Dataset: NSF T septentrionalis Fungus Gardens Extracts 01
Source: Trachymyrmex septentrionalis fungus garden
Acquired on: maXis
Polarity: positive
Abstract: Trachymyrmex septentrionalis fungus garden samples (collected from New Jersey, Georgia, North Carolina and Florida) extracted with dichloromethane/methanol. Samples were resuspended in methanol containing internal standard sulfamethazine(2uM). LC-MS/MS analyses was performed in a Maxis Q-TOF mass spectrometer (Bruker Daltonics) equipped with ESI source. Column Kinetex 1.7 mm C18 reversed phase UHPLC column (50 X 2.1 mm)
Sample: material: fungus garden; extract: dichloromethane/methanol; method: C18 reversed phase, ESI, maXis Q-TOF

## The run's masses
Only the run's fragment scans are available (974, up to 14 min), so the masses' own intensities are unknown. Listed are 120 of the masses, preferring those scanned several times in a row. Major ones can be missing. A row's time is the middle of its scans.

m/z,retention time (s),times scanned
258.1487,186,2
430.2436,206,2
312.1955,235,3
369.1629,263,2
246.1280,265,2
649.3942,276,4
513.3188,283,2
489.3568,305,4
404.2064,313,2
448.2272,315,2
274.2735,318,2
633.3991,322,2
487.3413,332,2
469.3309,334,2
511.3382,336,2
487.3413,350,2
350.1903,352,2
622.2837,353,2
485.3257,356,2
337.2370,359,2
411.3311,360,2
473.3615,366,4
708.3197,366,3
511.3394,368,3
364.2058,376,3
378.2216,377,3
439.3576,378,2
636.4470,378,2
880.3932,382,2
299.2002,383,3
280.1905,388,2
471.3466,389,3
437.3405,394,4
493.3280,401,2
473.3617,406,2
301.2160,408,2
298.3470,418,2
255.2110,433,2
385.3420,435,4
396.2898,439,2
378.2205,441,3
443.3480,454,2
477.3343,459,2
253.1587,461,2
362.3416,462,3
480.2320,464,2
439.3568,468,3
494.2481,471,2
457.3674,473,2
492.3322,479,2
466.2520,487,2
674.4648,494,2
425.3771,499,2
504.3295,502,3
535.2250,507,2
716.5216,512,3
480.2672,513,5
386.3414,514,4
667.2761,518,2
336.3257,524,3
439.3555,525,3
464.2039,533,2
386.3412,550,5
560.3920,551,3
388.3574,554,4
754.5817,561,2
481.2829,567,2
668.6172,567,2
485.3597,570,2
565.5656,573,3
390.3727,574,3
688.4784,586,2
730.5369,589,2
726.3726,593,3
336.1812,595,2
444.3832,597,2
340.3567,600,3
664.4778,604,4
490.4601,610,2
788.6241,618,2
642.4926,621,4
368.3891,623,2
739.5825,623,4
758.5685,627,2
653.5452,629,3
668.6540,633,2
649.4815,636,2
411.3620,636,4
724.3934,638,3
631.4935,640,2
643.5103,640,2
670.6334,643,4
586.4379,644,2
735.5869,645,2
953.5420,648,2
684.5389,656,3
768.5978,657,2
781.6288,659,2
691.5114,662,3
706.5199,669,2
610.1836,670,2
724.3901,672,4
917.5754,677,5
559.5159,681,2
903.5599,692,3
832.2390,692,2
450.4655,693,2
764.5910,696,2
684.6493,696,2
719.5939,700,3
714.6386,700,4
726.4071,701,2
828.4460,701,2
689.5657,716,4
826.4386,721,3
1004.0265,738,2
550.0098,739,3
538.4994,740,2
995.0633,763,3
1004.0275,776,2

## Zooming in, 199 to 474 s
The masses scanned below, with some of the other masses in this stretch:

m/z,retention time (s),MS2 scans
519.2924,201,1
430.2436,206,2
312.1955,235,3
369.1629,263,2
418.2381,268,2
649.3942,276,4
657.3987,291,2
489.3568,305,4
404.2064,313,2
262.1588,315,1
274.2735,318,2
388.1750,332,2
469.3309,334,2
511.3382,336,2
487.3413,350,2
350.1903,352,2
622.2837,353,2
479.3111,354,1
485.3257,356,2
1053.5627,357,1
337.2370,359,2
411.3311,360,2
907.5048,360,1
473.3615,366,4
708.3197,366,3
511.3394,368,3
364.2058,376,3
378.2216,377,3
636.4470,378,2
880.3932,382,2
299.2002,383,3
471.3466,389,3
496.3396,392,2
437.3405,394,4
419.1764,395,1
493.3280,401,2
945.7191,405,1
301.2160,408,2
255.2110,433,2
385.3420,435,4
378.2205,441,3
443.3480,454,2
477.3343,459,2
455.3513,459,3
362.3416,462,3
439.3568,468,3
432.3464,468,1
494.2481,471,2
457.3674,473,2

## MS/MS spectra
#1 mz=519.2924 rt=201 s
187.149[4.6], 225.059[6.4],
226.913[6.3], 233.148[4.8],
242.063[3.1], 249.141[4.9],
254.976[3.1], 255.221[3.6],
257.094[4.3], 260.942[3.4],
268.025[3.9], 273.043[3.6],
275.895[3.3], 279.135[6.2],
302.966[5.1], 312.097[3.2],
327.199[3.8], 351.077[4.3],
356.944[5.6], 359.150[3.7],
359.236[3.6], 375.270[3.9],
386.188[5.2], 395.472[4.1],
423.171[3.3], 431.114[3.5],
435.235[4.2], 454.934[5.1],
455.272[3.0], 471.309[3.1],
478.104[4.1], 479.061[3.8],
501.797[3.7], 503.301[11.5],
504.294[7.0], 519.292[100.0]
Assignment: Composition C27H44NaO8+; not identified further. This ion alone may not settle the call.

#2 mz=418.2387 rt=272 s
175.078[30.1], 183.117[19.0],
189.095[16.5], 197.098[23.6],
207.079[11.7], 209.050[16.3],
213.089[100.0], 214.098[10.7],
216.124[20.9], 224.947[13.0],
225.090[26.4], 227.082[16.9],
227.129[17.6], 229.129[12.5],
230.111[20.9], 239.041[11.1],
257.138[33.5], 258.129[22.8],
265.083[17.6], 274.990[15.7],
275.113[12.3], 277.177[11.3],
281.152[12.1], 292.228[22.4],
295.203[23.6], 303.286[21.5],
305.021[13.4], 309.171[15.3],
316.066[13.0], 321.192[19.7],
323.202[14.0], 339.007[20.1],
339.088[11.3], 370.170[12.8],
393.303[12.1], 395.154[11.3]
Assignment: Ion formula probably C27H32NO3+. This scan alone may not settle the call. Some main peaks are unassigned, so the spectrum may be mixed.

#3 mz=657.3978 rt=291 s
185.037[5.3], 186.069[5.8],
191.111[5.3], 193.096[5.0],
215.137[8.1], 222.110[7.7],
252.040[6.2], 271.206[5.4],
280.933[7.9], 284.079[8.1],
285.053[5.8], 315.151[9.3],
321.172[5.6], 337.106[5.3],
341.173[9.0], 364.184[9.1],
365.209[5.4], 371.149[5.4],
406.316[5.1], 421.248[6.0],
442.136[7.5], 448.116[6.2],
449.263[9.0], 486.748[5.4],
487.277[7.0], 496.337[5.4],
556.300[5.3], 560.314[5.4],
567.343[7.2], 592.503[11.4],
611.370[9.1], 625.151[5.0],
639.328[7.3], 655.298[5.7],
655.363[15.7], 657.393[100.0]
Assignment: Composition C36H58NaO9+; not identified further. This ion alone may not settle the call.

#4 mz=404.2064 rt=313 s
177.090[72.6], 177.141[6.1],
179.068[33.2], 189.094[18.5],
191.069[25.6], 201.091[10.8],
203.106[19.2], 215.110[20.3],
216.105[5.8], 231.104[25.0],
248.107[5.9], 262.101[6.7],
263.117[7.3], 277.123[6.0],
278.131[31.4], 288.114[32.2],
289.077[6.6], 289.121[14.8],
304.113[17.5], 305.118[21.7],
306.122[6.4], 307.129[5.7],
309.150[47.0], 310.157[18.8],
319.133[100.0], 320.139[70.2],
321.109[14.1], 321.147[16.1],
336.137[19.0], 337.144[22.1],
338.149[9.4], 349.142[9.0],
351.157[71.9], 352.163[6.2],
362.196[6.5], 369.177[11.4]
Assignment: Ion C22H30NO6+, likely [M+NH4]+ of C22H26O6; structure open. (p = 0.96).
Candidates for C22H26O6 [M+NH4]+, with the chance of each: 0.16 Arctigenin methyl ether, COc1ccc(CC2COC(=O)C2Cc2ccc(OC)c(OC)c2)cc1OC; 0.84 none of these
Assigned peaks: 177.090 = C11H13O2+; 201.091 = C13H13O2+; 203.106 = C13H15O2+; 277.123 = C19H17O2+; 278.131 = C19H18O2+•; 288.114 = C20H16O2+•; 289.121 = C20H17O2+; 305.118 = C20H17O3+; 310.157 = C20H22O3+•; 319.133 = C21H19O3+; 321.147 = C21H21O3+; 336.137 = C21H20O4+•; 337.144 = C21H21O4+; 351.157 = C22H23O4+ (loss of 2 H2O + NH3); 362.196 = C20H28NO5+ (loss of C2H2O)

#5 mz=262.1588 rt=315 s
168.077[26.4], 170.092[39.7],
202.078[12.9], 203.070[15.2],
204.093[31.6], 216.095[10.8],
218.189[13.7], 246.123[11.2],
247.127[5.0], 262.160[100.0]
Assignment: Ion formula probably C19H20N+.

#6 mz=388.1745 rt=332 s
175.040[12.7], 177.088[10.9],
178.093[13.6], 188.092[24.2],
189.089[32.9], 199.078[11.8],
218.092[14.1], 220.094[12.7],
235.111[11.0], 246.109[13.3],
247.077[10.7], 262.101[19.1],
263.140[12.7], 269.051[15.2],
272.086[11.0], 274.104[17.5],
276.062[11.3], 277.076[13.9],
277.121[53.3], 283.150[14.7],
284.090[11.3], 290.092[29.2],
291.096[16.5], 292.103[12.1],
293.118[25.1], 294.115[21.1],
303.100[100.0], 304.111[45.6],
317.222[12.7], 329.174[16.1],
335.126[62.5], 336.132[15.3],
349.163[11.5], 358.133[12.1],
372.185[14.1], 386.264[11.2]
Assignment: Ion formula probably C21H26NO6+.

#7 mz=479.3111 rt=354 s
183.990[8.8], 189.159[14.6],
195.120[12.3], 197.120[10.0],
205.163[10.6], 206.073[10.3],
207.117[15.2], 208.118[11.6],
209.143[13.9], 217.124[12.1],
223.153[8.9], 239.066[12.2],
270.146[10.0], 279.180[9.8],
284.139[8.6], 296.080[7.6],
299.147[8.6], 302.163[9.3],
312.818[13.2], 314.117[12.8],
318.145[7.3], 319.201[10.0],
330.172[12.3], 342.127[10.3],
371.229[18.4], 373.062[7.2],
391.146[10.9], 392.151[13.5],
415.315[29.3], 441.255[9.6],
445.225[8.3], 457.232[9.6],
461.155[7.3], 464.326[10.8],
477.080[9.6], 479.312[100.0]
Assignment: Ion formula probably C26H43N2O6+.

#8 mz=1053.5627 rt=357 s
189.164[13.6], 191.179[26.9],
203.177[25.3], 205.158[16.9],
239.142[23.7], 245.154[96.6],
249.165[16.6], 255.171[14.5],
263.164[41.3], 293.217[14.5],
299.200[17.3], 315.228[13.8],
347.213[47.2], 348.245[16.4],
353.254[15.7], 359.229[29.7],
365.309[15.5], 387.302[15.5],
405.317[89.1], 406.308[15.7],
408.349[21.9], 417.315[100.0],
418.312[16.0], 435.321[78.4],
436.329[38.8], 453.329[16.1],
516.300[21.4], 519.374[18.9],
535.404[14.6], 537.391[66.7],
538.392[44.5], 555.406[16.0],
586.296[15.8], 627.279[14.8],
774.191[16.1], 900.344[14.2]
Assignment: Ion formula probably C54H85O20+. This scan alone may not settle the call.

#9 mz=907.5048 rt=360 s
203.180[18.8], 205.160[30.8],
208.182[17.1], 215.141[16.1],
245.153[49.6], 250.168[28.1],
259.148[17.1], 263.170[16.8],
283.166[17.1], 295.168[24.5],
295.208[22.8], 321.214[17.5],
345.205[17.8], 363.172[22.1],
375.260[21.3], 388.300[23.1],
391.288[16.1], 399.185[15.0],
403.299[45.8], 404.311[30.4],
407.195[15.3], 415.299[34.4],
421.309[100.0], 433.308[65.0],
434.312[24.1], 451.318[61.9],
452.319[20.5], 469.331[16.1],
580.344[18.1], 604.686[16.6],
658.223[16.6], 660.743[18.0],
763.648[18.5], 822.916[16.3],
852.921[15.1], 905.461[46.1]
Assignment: Ion formula probably C48H75O16+. (p = 0.59).
Assigned peaks: 245.153 = C16H21O2+; 259.148 = C20H19+; 345.205 = C21H29O4+; 399.185 = C16H31O11+; 403.299 = C29H39O+; 415.299 = C30H39O+; 421.309 = C29H41O2+; 433.308 = C30H41O2+; 451.318 = C30H43O3+; 469.331 = C30H45O4+

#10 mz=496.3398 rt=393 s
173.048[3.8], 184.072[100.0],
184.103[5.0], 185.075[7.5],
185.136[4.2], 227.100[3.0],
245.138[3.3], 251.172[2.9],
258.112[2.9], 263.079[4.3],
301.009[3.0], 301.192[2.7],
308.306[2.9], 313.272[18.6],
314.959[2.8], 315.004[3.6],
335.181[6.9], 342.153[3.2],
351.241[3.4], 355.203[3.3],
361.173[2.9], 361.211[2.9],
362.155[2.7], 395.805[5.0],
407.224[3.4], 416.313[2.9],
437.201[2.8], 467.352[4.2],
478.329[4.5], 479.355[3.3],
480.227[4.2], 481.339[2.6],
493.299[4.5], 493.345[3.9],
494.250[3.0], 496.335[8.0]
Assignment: Composition C24H51NO7P+; not identified further. (p = 0.99).
Assigned peaks: 313.272 = C19H37O3+; 478.329 = C24H49NO6P+ (loss of H2O); 496.335 = C24H51NO7P+ (precursor)

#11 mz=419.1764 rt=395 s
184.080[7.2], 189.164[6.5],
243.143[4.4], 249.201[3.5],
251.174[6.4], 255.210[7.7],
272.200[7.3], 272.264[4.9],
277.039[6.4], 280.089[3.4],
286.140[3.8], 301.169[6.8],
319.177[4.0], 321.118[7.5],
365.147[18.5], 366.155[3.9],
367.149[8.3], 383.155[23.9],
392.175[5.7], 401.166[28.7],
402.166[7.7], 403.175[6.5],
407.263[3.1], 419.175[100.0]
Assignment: Level 4: C22H25F2N2O4+.
Assigned peaks: 184.080 = C9H10F2N2+•; 243.143 = C13H19F2NO+•; 251.174 = C14H23N2O2+; 286.140 = C18H18F2N+; 301.169 = C21H21N2+; 319.177 = C18H25NO4+•; 321.118 = C17H17F2NO3+•; 365.147 = C22H19F2N2O+ (loss of 3 H2O); 366.155 = C22H20F2N2O+•; 383.155 = C22H21F2N2O2+ (loss of 2 H2O); 401.166 = C22H23F2N2O3+ (loss of H2O); 419.175 = C22H25F2N2O4+ (precursor)

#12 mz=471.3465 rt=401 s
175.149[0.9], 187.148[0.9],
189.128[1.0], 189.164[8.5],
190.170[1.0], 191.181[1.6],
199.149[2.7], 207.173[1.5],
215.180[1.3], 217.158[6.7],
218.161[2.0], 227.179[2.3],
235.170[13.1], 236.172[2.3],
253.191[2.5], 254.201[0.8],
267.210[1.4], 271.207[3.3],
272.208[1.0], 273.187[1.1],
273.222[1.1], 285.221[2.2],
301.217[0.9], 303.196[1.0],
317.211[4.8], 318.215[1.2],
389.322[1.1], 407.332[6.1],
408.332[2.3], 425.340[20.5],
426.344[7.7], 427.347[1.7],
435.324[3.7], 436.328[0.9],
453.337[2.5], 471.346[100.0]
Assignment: Composition C30H47O4+; not identified further. (p = 1.00).
Assigned peaks: 187.148 = C14H19+; 189.128 = C13H17O+; 189.164 = C14H21+; 199.149 = C15H19+; 215.180 = C16H23+; 217.158 = C15H21O+; 227.179 = C17H23+; 235.170 = C15H23O2+; 267.210 = C20H27+; 273.222 = C19H29O+; 285.221 = C20H29O+; 301.217 = C20H29O2+; 303.196 = C19H27O3+; 317.211 = C20H29O3+; 407.332 = C29H43O+ (loss of CH2O2 + H2O); 425.340 = C29H45O2+ (loss of CH2O2); 435.324 = C30H43O2+ (loss of 2 H2O); 453.337 = C30H45O3+ (loss of H2O); 471.346 = C30H47O4+ (precursor)

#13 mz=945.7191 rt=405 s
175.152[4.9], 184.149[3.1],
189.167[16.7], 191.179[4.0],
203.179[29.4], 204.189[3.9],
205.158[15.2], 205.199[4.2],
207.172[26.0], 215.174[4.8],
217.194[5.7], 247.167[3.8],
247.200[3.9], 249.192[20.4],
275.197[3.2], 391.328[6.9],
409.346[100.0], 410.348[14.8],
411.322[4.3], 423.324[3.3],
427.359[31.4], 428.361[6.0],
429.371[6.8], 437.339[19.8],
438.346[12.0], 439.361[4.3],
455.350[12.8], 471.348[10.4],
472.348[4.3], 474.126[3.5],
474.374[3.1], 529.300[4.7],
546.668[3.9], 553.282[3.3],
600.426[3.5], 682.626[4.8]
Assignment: Composition C60H97O8+; not identified further. (p = 0.97).
Assigned peaks: 203.179 = C15H23+; 205.158 = C14H21O+; 217.194 = C16H25+; 409.346 = C29H45O+; 427.359 = C29H47O2+; 429.371 = C29H49O2+; 455.350 = C30H47O3+; 471.348 = C30H47O4+

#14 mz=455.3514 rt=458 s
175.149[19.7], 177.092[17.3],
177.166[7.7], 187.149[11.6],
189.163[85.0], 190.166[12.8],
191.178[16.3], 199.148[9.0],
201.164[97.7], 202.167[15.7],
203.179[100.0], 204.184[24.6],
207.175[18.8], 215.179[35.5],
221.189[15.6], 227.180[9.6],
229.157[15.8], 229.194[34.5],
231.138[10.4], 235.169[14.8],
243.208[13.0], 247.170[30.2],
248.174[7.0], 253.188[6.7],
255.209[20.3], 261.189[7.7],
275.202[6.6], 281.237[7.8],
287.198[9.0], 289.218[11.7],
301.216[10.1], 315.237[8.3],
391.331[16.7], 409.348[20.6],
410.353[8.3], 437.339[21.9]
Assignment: Composition C30H47O3+; not identified further. (p = 1.00).
Assigned peaks: 175.149 = C13H19+; 189.163 = C14H21+; 191.178 = C14H23+; 199.148 = C15H19+; 201.164 = C15H21+; 203.179 = C15H23+; 207.175 = C14H23O+; 215.179 = C16H23+; 221.189 = C15H25O+; 227.180 = C17H23+; 229.194 = C17H25+; 231.138 = C15H19O2+; 235.169 = C15H23O2+; 247.170 = C16H23O2+; 255.209 = C19H27+; 301.216 = C20H29O2+; 409.348 = C29H45O+ (loss of CH2O2); 437.339 = C30H45O2+ (loss of H2O)

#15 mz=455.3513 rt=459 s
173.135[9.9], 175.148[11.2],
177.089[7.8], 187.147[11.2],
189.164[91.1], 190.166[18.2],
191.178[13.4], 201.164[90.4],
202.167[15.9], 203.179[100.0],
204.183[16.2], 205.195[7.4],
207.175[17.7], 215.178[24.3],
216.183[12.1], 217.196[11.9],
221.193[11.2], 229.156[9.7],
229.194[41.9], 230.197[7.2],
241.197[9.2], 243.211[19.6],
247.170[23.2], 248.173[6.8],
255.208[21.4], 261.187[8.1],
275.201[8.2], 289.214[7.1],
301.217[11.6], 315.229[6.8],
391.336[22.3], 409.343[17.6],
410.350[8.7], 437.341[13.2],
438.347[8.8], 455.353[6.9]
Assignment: Composition C30H47O3+; not identified further. (p = 1.00).
Assigned peaks: 175.148 = C13H19+; 189.164 = C14H21+; 201.164 = C15H21+; 203.179 = C15H23+; 205.195 = C15H25+; 207.175 = C14H23O+; 215.178 = C16H23+; 217.196 = C16H25+; 229.194 = C17H25+; 243.211 = C18H27+; 275.201 = C18H27O2+; 301.217 = C20H29O2+; 391.336 = C29H43+ (loss of CH2O2 + H2O); 437.341 = C30H45O2+ (loss of H2O); 455.353 = C30H47O3+ (precursor)

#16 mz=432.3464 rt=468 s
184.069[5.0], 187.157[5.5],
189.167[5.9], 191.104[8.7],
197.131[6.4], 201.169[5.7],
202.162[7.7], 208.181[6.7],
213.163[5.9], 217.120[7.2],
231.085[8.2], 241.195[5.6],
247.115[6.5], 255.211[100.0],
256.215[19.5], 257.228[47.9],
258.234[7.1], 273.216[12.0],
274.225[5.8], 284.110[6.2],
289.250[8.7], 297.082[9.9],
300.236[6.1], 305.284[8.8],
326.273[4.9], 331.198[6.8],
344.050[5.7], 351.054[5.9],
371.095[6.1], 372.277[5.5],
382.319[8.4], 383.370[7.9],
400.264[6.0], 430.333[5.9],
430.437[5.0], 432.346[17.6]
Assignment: Composition C27H46NO3+; not identified further. (p = 0.97).
Assigned peaks: 213.163 = C16H21+; 241.195 = C18H25+; 255.211 = C19H27+; 305.284 = C21H37O+; 432.346 = C27H46NO3+ (precursor)

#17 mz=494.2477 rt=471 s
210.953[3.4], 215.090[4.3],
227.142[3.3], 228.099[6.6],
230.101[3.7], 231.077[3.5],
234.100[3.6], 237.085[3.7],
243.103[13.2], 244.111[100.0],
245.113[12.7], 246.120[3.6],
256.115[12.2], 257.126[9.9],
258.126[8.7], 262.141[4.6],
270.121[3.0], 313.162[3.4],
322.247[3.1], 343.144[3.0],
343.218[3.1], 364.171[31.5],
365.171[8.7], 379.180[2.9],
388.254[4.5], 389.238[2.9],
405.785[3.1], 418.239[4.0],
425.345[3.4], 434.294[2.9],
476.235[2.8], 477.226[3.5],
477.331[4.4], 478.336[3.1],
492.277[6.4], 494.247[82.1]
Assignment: Tentative formulas, best first: C24H36N3O8+, score 0.09.

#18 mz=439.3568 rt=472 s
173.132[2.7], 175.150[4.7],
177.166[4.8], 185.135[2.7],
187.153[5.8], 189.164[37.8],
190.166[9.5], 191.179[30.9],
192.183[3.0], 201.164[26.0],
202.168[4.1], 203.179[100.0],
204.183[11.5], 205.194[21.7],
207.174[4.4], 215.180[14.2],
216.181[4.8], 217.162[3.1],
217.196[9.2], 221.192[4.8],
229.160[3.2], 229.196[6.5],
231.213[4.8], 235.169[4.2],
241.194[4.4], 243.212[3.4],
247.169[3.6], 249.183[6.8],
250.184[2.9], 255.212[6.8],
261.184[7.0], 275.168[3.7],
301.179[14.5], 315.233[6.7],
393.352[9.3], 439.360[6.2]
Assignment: Composition C30H47O2+; not identified further. (p = 1.00). Likely class: Prenol lipids.
Assigned peaks: 189.164 = C14H21+; 191.179 = C14H23+; 201.164 = C15H21+; 203.179 = C15H23+; 205.194 = C15H25+; 207.174 = C14H23O+; 217.196 = C16H25+; 235.169 = C15H23O2+; 241.194 = C18H25+; 261.184 = C17H25O2+; 315.233 = C21H31O2+; 393.352 = C29H45+ (loss of CH2O2); 439.360 = C30H47O2+ (precursor)

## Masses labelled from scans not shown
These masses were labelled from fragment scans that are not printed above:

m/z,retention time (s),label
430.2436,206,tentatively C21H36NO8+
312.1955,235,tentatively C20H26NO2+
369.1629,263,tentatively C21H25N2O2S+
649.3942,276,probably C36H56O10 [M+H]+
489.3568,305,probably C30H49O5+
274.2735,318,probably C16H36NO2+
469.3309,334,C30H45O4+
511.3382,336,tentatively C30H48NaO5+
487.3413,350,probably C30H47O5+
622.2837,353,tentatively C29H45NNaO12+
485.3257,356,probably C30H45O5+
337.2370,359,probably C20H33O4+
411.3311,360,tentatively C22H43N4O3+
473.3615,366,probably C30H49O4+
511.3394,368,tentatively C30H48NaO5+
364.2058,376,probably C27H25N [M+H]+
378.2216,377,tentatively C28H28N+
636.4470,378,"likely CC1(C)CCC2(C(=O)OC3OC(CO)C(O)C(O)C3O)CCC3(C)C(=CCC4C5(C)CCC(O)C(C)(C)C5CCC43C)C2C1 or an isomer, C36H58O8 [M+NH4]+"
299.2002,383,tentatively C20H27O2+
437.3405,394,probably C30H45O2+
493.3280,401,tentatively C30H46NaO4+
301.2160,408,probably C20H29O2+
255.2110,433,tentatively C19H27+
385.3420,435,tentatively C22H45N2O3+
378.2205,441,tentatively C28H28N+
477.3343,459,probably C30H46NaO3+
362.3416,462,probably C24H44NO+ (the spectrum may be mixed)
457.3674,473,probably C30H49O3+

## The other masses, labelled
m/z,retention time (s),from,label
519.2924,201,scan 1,probably C27H44NaO8+
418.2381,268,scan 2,tentatively C27H32NO3+ (the spectrum may be mixed)
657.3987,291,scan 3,probably C36H58NaO9+
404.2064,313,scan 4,probably C22H26O6 [M+NH4]+
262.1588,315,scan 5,tentatively C19H20N+
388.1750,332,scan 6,tentatively C21H26NO6+
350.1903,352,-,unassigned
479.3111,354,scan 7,tentatively C26H43N2O6+
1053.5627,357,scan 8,tentatively C54H85O20+
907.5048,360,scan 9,tentatively C48H75O16+
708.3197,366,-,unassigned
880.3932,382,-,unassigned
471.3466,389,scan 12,C30H47O4+
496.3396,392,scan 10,C24H51NO7P+
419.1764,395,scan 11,C22H25F2N2O4+
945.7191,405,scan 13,C60H97O8+
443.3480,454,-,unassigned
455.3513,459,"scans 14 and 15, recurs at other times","C30H47O3+ (perhaps background, or a peak's tail)"
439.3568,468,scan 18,C30H47O2+
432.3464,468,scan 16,C27H46NO3+
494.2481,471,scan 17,unassigned